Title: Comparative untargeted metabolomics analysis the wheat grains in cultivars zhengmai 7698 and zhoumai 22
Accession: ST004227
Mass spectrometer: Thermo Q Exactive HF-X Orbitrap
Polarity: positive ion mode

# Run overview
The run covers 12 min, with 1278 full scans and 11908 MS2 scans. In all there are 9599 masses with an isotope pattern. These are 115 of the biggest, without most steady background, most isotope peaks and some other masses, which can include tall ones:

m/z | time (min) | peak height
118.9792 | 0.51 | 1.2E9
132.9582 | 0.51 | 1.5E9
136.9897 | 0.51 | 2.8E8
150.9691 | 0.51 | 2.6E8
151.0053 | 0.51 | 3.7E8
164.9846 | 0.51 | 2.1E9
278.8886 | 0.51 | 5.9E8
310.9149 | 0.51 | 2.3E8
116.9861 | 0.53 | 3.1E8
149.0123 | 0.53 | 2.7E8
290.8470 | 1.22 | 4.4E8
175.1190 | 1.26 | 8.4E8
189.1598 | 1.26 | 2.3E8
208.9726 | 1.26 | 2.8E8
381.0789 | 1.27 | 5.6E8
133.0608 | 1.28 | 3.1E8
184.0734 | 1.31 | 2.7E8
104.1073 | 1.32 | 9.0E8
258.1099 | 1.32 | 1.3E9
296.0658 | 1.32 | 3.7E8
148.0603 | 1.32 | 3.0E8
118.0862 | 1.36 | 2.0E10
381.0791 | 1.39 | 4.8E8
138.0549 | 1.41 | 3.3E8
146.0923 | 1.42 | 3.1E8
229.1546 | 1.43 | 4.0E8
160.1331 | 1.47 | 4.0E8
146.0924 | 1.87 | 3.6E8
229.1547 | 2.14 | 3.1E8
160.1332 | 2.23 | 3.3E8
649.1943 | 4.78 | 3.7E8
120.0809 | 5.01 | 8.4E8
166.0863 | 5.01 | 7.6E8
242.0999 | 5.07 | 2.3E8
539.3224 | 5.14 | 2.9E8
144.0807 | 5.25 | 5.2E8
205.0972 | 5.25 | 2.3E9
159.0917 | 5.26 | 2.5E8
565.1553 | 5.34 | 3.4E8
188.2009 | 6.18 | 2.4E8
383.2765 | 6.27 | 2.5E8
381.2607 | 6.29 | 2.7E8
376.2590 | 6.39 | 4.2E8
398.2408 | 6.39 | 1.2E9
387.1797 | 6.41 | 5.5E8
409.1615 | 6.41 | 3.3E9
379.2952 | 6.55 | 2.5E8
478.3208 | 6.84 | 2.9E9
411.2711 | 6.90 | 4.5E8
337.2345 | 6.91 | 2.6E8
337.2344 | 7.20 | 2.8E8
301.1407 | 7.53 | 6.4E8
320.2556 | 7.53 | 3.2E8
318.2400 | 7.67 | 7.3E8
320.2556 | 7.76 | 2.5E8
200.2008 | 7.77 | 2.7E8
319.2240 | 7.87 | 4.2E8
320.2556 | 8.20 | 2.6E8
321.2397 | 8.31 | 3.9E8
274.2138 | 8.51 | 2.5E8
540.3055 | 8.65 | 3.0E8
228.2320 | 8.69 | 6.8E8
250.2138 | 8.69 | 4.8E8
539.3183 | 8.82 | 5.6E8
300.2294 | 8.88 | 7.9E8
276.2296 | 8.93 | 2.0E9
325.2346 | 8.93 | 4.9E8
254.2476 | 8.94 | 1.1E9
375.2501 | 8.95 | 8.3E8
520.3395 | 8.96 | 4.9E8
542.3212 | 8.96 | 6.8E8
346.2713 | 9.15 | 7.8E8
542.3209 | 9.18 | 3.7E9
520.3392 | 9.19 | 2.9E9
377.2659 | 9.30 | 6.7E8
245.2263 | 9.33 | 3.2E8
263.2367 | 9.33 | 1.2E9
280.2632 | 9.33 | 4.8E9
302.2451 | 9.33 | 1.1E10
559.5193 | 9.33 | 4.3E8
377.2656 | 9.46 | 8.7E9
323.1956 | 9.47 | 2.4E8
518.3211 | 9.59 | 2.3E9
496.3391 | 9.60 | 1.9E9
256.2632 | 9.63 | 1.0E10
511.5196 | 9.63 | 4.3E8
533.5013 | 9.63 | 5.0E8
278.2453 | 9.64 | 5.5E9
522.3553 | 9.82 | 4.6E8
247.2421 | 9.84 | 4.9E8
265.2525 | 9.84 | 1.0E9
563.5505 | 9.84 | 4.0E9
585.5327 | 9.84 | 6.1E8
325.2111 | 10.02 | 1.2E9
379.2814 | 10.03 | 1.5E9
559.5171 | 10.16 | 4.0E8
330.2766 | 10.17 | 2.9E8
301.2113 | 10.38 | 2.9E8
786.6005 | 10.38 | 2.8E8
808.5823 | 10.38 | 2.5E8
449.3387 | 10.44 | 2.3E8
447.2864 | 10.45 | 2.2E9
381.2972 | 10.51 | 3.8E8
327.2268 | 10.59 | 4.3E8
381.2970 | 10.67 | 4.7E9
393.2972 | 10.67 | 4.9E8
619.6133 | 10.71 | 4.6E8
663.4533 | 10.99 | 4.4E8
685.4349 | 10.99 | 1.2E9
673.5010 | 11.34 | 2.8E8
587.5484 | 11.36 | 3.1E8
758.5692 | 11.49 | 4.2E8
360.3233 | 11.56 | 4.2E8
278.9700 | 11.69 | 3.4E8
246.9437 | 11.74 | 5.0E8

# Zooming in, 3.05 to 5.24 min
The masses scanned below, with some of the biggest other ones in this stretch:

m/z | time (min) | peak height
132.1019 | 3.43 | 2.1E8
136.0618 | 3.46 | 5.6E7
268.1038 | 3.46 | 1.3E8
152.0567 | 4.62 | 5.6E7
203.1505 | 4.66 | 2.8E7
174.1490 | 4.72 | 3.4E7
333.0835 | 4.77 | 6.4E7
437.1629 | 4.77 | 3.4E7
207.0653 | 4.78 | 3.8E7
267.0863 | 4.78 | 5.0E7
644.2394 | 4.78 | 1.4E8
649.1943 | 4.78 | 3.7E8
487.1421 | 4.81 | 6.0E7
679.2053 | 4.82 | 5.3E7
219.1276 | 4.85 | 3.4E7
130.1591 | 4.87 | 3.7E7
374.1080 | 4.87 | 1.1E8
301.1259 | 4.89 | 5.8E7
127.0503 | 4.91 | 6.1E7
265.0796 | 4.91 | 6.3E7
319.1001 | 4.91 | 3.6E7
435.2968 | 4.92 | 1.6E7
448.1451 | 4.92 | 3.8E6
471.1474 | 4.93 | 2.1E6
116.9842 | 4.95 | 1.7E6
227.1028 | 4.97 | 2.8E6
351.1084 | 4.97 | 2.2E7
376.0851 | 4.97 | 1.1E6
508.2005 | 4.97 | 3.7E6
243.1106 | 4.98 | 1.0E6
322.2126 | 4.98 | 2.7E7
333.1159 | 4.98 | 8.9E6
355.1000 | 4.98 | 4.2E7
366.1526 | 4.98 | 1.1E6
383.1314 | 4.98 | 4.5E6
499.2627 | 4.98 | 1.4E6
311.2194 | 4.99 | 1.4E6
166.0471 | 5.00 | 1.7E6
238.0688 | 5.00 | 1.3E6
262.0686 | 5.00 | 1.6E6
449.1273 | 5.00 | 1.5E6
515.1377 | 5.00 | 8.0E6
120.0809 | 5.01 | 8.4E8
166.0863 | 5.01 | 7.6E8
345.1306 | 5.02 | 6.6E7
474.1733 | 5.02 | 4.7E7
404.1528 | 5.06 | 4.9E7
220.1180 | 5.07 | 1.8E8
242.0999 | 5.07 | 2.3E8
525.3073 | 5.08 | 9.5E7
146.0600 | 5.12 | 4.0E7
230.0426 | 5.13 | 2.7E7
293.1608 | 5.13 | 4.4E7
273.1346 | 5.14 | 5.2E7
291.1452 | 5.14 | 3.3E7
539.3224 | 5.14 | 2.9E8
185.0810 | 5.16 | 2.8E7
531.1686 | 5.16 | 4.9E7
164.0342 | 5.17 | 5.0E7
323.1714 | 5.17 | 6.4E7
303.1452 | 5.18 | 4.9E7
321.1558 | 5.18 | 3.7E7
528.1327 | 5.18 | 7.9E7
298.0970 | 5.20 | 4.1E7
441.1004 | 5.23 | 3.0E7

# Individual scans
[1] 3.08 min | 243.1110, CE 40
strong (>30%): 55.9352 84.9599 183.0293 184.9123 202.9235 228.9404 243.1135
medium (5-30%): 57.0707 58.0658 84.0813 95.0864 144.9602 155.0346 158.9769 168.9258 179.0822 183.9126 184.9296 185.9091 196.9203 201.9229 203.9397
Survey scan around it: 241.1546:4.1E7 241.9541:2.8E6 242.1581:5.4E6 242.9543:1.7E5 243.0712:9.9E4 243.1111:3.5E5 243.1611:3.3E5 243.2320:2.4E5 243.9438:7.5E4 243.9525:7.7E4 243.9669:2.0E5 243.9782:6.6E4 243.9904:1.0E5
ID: Composition C12H16N2NaO2+; not identified further. Another ion of the same compound would help confirm this. The spectrum may be mixed.

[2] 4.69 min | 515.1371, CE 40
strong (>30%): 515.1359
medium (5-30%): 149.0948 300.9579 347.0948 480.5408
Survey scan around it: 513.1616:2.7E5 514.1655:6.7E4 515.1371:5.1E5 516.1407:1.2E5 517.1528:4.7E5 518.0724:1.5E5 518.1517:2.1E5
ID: Best ion formula, uncertain: C20H28NaO14+.
Peak assignments:
  m/z 149.0948 C8H14NaO+
  m/z 347.0948 C12H20NaO10+ loss of C8H8O4
  m/z 515.1359 C20H28NaO14+ precursor

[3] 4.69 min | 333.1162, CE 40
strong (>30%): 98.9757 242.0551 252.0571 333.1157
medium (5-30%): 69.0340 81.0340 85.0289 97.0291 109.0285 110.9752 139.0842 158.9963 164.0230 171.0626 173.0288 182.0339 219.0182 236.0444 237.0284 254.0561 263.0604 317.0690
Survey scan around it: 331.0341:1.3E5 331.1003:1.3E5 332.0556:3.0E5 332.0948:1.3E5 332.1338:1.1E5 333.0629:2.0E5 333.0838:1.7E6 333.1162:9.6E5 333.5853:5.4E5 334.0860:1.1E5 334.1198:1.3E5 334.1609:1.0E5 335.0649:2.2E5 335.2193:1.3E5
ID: By mass alone: 109.0285 C6H5O2+, 97.0291 C5H5O2+, 85.0289 C4H5O2+, 81.0340 C5H5O+, 69.0340 C4H5O+. The spectrum may be mixed.

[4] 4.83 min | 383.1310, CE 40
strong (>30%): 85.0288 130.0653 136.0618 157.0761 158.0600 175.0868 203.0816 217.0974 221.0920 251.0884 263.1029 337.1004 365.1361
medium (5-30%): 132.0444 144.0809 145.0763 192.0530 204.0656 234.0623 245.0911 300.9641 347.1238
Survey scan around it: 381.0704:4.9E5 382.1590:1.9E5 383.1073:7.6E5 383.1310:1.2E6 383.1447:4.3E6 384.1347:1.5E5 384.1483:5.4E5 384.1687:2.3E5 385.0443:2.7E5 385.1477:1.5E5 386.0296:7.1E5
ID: Probably not a sample metabolite as such: calcium adduct ion, CaC16H27N2O4S+. The spectrum may be mixed.

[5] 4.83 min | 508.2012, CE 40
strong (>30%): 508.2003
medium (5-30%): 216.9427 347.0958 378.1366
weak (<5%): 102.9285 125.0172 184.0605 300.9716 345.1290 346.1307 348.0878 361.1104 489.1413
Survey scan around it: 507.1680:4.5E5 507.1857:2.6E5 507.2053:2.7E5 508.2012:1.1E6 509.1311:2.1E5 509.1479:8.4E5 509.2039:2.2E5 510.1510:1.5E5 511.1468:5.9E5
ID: Ranked ion formulas (unconfirmed): C17H40N3O8P2S+ 0.21.

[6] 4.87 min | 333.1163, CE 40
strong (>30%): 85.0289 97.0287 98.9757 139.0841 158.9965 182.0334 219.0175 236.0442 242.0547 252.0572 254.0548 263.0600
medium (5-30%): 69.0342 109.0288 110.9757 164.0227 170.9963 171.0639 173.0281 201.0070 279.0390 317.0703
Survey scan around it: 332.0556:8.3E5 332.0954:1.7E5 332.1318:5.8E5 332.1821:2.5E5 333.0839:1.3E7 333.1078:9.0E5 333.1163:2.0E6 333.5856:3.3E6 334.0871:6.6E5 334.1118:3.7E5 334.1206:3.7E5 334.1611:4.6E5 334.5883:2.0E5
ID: Composition C12H22NaO9+; not identified further. A better scan would help confirm this. The spectrum may be mixed.

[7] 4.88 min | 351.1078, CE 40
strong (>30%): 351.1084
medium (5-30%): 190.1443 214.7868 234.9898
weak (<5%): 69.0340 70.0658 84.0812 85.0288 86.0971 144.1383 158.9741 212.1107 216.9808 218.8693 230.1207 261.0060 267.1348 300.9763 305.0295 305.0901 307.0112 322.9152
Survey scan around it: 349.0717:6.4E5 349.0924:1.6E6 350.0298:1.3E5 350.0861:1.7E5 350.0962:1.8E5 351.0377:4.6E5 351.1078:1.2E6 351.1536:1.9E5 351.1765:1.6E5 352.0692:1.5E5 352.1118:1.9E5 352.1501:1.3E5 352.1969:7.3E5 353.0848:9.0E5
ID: By mass alone: 144.1383 C8H18NO+, 86.0971 C5H12N+, 85.0288 C4H5O2+, 84.0812 C5H10N+, 70.0658 C4H8N+, 69.0340 C4H5O+.

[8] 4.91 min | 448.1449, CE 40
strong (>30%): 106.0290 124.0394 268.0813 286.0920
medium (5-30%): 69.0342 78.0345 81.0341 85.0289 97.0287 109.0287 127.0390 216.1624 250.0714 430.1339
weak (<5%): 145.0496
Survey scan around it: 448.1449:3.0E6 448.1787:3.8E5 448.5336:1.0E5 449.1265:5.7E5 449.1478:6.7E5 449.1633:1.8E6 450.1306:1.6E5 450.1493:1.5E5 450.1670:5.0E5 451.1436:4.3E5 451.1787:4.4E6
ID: Ion C18H26NO12+, likely [M+H]+ of C18H25NO12; structure open.
Peak assignments:
  m/z 69.0342 C4H5O+
  m/z 78.0345 C5H4N+
  m/z 81.0341 C5H5O+
  m/z 85.0289 C4H5O2+
  m/z 97.0287 C5H5O2+
  m/z 106.0290 C6H4NO+
  m/z 109.0287 C6H5O2+
  m/z 124.0394 C6H6NO2+
  m/z 127.0390 C6H7O3+
  m/z 145.0496 C6H9O4+
  m/z 250.0714 C12H12NO5+ loss of C6H14O7
  m/z 286.0920 C12H16NO7+ loss of C6H10O5

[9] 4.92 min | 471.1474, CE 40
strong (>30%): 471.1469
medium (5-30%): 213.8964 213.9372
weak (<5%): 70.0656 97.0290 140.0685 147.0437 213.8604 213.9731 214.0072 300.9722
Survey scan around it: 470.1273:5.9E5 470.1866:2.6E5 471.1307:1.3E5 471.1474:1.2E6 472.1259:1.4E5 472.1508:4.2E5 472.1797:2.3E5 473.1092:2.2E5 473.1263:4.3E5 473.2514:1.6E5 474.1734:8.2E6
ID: By mass alone: 97.0290 C5H5O2+, 70.0656 C4H8N+. Commonly read as 70.0656 (proline immonium), though other structures fit.

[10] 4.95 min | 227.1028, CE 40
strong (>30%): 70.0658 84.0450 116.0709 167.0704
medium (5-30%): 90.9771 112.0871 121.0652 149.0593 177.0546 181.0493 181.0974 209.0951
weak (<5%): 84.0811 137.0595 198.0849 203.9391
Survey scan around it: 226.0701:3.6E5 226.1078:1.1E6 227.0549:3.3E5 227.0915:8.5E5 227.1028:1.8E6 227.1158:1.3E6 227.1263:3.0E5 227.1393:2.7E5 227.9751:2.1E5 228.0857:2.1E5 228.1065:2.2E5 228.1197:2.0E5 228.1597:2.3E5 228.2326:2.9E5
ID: Tentative: PyroGlu-Pro (C10H14N2O4, [M+H]+), C(=O)(C1CCC(=O)N1)N1CCCC1C(=O)O, or a close isomer.
Peak assignments:
  m/z 70.0658 C4H8N+ loss of C6H7NO4
  m/z 84.0450 C4H6NO+ loss of C6H9NO3
  m/z 84.0811 C5H10N+ loss of C5H5NO4
  m/z 116.0709 C5H10NO2+ loss of C5H5NO2
  m/z 167.0704 C9H11O3+ loss of CH4N2O
  m/z 181.0974 C9H13N2O2+ loss of CH2O2

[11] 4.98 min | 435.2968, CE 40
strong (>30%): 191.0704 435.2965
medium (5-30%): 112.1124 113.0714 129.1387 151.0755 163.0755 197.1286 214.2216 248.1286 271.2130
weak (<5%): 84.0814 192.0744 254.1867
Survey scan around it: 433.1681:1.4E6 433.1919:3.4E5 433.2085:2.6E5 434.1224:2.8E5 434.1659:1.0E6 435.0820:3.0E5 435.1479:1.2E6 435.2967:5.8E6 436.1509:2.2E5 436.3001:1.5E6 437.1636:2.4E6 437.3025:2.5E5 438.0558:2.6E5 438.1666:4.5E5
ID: Formula only (level 4): C23H38N4O4, [M+H]+.
Peak assignments:
  m/z 84.0814 C5H10N+
  m/z 112.1124 C7H14N+
  m/z 113.0714 C5H9N2O+
  m/z 129.1387 C7H17N2+
  m/z 151.0755 C9H11O2+
  m/z 163.0755 C10H11O2+
  m/z 191.0704 C11H11O3+
  m/z 197.1286 C10H17N2O2+
  m/z 248.1286 C14H18NO3+ loss of C9H21N3O
  m/z 254.1867 C13H24N3O2+ loss of C10H15NO2
  m/z 271.2130 C13H27N4O2+ loss of C10H12O2
  m/z 435.2965 C23H39N4O4+ precursor

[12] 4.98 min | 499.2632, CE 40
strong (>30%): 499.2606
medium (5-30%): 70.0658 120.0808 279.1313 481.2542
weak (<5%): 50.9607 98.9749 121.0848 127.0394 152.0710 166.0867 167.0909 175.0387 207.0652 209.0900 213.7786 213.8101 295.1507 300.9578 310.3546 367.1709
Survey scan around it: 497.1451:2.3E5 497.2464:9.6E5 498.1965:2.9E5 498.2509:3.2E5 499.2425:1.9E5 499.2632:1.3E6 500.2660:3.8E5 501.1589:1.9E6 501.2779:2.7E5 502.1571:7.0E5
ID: Neutral losses: H2O to 481.2542. By mass alone: 152.0710 C8H10NO2+, 127.0394 C6H7O3+, 120.0808 C8H10N+, 70.0658 C4H8N+. Commonly read as 120.0808 (phenylalanine immonium), 70.0658 (proline immonium), though other structures fit.

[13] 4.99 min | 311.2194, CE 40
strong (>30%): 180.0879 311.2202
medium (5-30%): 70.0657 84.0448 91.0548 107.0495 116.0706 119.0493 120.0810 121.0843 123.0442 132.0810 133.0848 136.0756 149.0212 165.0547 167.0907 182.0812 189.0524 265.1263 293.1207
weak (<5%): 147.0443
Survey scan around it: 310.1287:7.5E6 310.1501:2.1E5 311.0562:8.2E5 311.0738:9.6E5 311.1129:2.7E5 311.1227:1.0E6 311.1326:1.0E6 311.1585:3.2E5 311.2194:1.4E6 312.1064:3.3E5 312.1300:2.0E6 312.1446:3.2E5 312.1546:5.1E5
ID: By mass alone: 132.0810 C9H10N+, 120.0810 C8H10N+, 107.0495 C7H7O+, 91.0548 C7H7+, 84.0448 C4H6NO+, 70.0657 C4H8N+. The spectrum may be mixed.

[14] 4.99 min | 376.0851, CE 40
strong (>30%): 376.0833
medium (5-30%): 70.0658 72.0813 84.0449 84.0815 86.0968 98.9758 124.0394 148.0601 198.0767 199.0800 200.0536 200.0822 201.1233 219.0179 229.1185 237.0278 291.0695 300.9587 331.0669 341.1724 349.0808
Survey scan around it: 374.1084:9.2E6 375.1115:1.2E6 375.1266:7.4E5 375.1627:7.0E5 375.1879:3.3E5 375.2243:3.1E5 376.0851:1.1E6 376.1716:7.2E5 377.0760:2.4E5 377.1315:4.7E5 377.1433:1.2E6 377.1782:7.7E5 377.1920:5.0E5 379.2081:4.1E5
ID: Neutral losses: C6H8O6 to 200.0536. By mass alone: 124.0394 C6H6NO2+, 86.0968 C5H12N+, 84.0815 C5H10N+, 84.0449 C4H6NO+, 72.0813 C4H10N+, 70.0658 C4H8N+. Commonly read as 86.0968 (leucine or isoleucine immonium), 84.0815 (lysine or pipecolate immonium), 84.0449 (glutamate or glutamine fragment), though other structures fit.

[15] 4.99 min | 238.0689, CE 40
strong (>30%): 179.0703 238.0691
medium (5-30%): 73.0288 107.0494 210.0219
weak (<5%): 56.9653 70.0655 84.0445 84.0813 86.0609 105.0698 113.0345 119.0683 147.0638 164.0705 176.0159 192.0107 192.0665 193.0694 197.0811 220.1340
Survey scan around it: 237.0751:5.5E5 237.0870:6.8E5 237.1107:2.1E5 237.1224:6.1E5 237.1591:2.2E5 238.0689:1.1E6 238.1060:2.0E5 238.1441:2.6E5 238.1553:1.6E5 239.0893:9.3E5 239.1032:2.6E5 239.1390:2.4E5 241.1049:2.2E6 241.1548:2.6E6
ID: By mass alone: 113.0345 C4H5N2O2+, 107.0494 C7H7O+, 84.0813 C5H10N+, 84.0445 C4H6NO+, 73.0288 C3H5O2+, 70.0655 C4H8N+.

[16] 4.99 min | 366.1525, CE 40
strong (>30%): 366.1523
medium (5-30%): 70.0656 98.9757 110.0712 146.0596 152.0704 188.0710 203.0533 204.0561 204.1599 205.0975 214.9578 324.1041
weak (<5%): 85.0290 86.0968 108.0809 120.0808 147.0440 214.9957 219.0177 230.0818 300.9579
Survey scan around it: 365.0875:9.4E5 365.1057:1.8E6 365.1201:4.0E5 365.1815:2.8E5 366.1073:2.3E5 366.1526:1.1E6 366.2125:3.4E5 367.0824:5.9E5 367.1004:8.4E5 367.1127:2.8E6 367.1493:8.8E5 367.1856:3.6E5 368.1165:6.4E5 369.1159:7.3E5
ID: By mass alone: 120.0808 C8H10N+, 110.0712 C5H8N3+, 108.0809 C7H10N+, 86.0968 C5H12N+, 85.0290 C4H5O2+, 70.0656 C4H8N+. Commonly read as 120.0808 (phenylalanine immonium), 110.0712 (histidine immonium), 86.0968 (leucine or isoleucine immonium), though other structures fit.

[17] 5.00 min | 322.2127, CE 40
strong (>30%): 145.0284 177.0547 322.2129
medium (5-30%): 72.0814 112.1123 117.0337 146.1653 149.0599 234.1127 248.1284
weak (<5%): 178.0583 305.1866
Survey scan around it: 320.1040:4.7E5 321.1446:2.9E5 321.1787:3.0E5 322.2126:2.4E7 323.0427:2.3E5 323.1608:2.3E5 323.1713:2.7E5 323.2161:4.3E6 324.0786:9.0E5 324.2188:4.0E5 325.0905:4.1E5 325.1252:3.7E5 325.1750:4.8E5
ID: Ion C17H28N3O3+, likely [M+H]+ of C17H27N3O3; structure open.
Peak assignments:
  m/z 72.0814 C4H10N+
  m/z 112.1123 C7H14N+
  m/z 117.0337 C8H5O+
  m/z 145.0284 C9H5O2+
  m/z 146.1653 C7H20N3+ loss of C10H8O3
  m/z 149.0599 C9H9O2+ loss of C8H19N3O
  m/z 177.0547 C10H9O3+ loss of C7H19N3
  m/z 234.1127 C13H16NO3+ loss of C4H12N2
  m/z 248.1284 C14H18NO3+ loss of C3H10N2
  m/z 305.1866 C17H25N2O3+ loss of NH3
  m/z 322.2129 C17H28N3O3+ precursor

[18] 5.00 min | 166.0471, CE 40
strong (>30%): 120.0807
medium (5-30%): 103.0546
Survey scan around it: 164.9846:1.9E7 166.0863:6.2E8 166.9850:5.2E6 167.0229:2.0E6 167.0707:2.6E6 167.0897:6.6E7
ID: Unassigned. The spectrum may be mixed.

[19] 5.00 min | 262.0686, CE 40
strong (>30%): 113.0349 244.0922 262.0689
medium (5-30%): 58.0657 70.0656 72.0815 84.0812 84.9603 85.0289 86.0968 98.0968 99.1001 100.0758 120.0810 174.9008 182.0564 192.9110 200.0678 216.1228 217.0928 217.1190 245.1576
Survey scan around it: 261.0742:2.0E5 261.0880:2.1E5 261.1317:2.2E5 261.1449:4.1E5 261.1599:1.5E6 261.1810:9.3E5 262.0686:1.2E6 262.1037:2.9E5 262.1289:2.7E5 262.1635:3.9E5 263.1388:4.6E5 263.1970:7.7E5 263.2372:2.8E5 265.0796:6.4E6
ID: By mass alone: 120.0810 C8H10N+, 113.0349 C4H5N2O2+, 100.0758 C5H10NO+, 85.0289 C4H5O2+, 84.0812 C5H10N+, 72.0815 C4H10N+, 70.0656 C4H8N+, 58.0657 C3H8N+. Commonly read as 84.0812 (lysine or pipecolate immonium), 70.0656 (proline immonium), though other structures fit.

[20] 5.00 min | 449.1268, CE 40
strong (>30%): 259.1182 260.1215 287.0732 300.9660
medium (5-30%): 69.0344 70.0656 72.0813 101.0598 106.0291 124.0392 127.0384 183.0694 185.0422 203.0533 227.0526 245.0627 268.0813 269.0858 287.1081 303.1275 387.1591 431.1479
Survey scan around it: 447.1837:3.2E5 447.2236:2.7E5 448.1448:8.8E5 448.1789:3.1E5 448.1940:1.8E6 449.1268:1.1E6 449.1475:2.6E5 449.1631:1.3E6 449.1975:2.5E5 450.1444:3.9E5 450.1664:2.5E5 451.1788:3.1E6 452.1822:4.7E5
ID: By mass alone: 124.0392 C6H6NO2+, 101.0598 C5H9O2+, 72.0813 C4H10N+, 70.0656 C4H8N+. Commonly read as 70.0656 (proline immonium), though other structures fit. The spectrum may be mixed.

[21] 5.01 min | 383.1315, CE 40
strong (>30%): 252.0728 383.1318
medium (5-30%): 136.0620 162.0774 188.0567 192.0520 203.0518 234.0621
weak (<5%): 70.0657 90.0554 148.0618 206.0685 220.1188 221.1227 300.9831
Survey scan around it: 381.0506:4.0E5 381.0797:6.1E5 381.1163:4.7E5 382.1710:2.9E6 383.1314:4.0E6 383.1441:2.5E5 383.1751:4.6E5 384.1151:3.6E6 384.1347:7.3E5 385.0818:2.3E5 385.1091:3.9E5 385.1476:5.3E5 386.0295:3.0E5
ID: Best ion formula, uncertain: C14H19N6O7+.
Peak assignments:
  m/z 70.0657 C4H8N+
  m/z 90.0554 C3H8NO2+
  m/z 136.0620 C5H6N5+
  m/z 192.0520 C7H6N5O2+ loss of C7H13NO5
  m/z 206.0685 C8H8N5O2+ loss of C6H11NO5
  m/z 252.0728 C9H10N5O4+ loss of C5H9NO3
  m/z 383.1318 C14H19N6O7+ precursor

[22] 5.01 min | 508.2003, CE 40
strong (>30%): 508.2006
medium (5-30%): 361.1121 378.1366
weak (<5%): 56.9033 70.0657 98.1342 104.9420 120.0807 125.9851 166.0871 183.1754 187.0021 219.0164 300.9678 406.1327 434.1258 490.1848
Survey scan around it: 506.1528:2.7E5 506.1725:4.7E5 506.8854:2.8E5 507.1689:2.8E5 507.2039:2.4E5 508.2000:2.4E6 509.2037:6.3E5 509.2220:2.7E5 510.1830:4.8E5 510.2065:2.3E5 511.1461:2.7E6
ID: By mass alone: 166.0871 C9H12NO2+, 120.0807 C8H10N+, 70.0657 C4H8N+. Commonly read as 120.0807 (phenylalanine immonium), 70.0657 (proline immonium), though other structures fit.

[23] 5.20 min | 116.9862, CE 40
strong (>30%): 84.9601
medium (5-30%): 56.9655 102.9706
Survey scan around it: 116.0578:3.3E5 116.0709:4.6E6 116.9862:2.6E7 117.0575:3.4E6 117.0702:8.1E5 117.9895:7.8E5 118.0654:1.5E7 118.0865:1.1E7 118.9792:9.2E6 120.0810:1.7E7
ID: Likely inorganic or metal-containing ion.

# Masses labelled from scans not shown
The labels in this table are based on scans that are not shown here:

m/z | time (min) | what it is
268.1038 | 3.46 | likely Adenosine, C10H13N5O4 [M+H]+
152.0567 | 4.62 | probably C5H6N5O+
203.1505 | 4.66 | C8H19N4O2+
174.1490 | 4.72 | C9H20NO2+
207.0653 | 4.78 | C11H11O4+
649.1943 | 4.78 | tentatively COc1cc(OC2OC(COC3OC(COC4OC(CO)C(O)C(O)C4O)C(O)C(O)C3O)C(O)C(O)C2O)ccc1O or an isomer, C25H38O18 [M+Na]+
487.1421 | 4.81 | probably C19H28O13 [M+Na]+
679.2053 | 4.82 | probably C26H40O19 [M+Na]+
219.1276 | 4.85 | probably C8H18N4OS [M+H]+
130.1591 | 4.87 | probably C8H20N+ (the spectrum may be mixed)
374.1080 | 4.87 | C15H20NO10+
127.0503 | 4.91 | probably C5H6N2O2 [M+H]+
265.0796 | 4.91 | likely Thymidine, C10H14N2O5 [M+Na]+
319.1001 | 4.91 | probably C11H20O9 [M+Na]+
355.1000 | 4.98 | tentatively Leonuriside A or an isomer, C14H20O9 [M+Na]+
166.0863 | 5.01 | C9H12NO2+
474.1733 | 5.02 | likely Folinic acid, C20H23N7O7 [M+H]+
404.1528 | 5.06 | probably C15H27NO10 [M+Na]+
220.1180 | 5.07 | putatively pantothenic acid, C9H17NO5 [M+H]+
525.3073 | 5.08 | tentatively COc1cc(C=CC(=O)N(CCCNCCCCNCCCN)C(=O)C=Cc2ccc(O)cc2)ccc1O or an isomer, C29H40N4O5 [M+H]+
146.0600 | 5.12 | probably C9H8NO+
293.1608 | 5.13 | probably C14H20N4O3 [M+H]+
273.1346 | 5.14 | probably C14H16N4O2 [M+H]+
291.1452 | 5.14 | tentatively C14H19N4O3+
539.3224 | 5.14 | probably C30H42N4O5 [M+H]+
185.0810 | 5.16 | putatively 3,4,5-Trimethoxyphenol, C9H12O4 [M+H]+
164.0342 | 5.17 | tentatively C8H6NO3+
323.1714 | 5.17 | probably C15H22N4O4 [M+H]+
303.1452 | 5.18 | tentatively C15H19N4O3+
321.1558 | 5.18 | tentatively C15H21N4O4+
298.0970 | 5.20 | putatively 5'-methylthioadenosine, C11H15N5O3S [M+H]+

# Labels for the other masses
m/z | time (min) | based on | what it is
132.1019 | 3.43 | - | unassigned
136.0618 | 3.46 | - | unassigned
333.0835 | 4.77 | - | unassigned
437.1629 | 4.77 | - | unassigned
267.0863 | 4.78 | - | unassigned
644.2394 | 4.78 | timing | probably [M+NH4]+ of the molecule that gives 649.1943 (C25H38O18)
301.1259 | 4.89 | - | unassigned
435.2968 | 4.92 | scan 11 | probably C23H38N4O4 [M+H]+
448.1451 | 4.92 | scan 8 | probably C18H25NO12 [M+H]+
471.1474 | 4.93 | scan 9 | unassigned
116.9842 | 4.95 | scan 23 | probably an inorganic or metal-containing ion
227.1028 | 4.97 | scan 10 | tentatively PyroGlu-Pro or an isomer, C10H14N2O4 [M+H]+
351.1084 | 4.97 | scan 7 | unassigned
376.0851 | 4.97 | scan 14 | unassigned
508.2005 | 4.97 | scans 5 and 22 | unassigned
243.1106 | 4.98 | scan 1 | probably C12H16N2NaO2+ (the spectrum may be mixed)
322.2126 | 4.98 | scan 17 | probably C17H27N3O3 [M+H]+
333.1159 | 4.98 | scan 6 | probably C12H22NaO9+ (the spectrum may be mixed)
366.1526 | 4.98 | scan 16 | unassigned
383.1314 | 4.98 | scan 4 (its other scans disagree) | probably a calcium adduct ion
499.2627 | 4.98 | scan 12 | unassigned
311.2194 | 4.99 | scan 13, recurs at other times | unassigned (perhaps background, or a peak's tail)
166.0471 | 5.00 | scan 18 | unassigned
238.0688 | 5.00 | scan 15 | unassigned
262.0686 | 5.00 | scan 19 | unassigned
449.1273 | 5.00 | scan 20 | unassigned
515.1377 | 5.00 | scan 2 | tentatively C20H28NaO14+
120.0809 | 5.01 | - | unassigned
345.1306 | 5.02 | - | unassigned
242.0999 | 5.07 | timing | probably [M+Na]+ of the molecule that gives 220.1180 (putatively pantothenic acid)
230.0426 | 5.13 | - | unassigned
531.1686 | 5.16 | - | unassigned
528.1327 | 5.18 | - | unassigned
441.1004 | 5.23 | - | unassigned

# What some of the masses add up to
- At 4.78 min, 2 masses probably come from one molecule, tentatively COc1cc(OC2OC(COC3OC(COC4OC(CO)C(O)C(O)C4O)C(O)C(O)C3O)C(O)C(O)C2O)ccc1O or an isomer (C25H38O18): 649.1943 [M+Na]+ and 644.2394 [M+NH4]+.
- At 5.07 min, 2 masses probably come from one molecule, putatively pantothenic acid (C9H17NO5): 220.1180 [M+H]+ and 242.0999 [M+Na]+.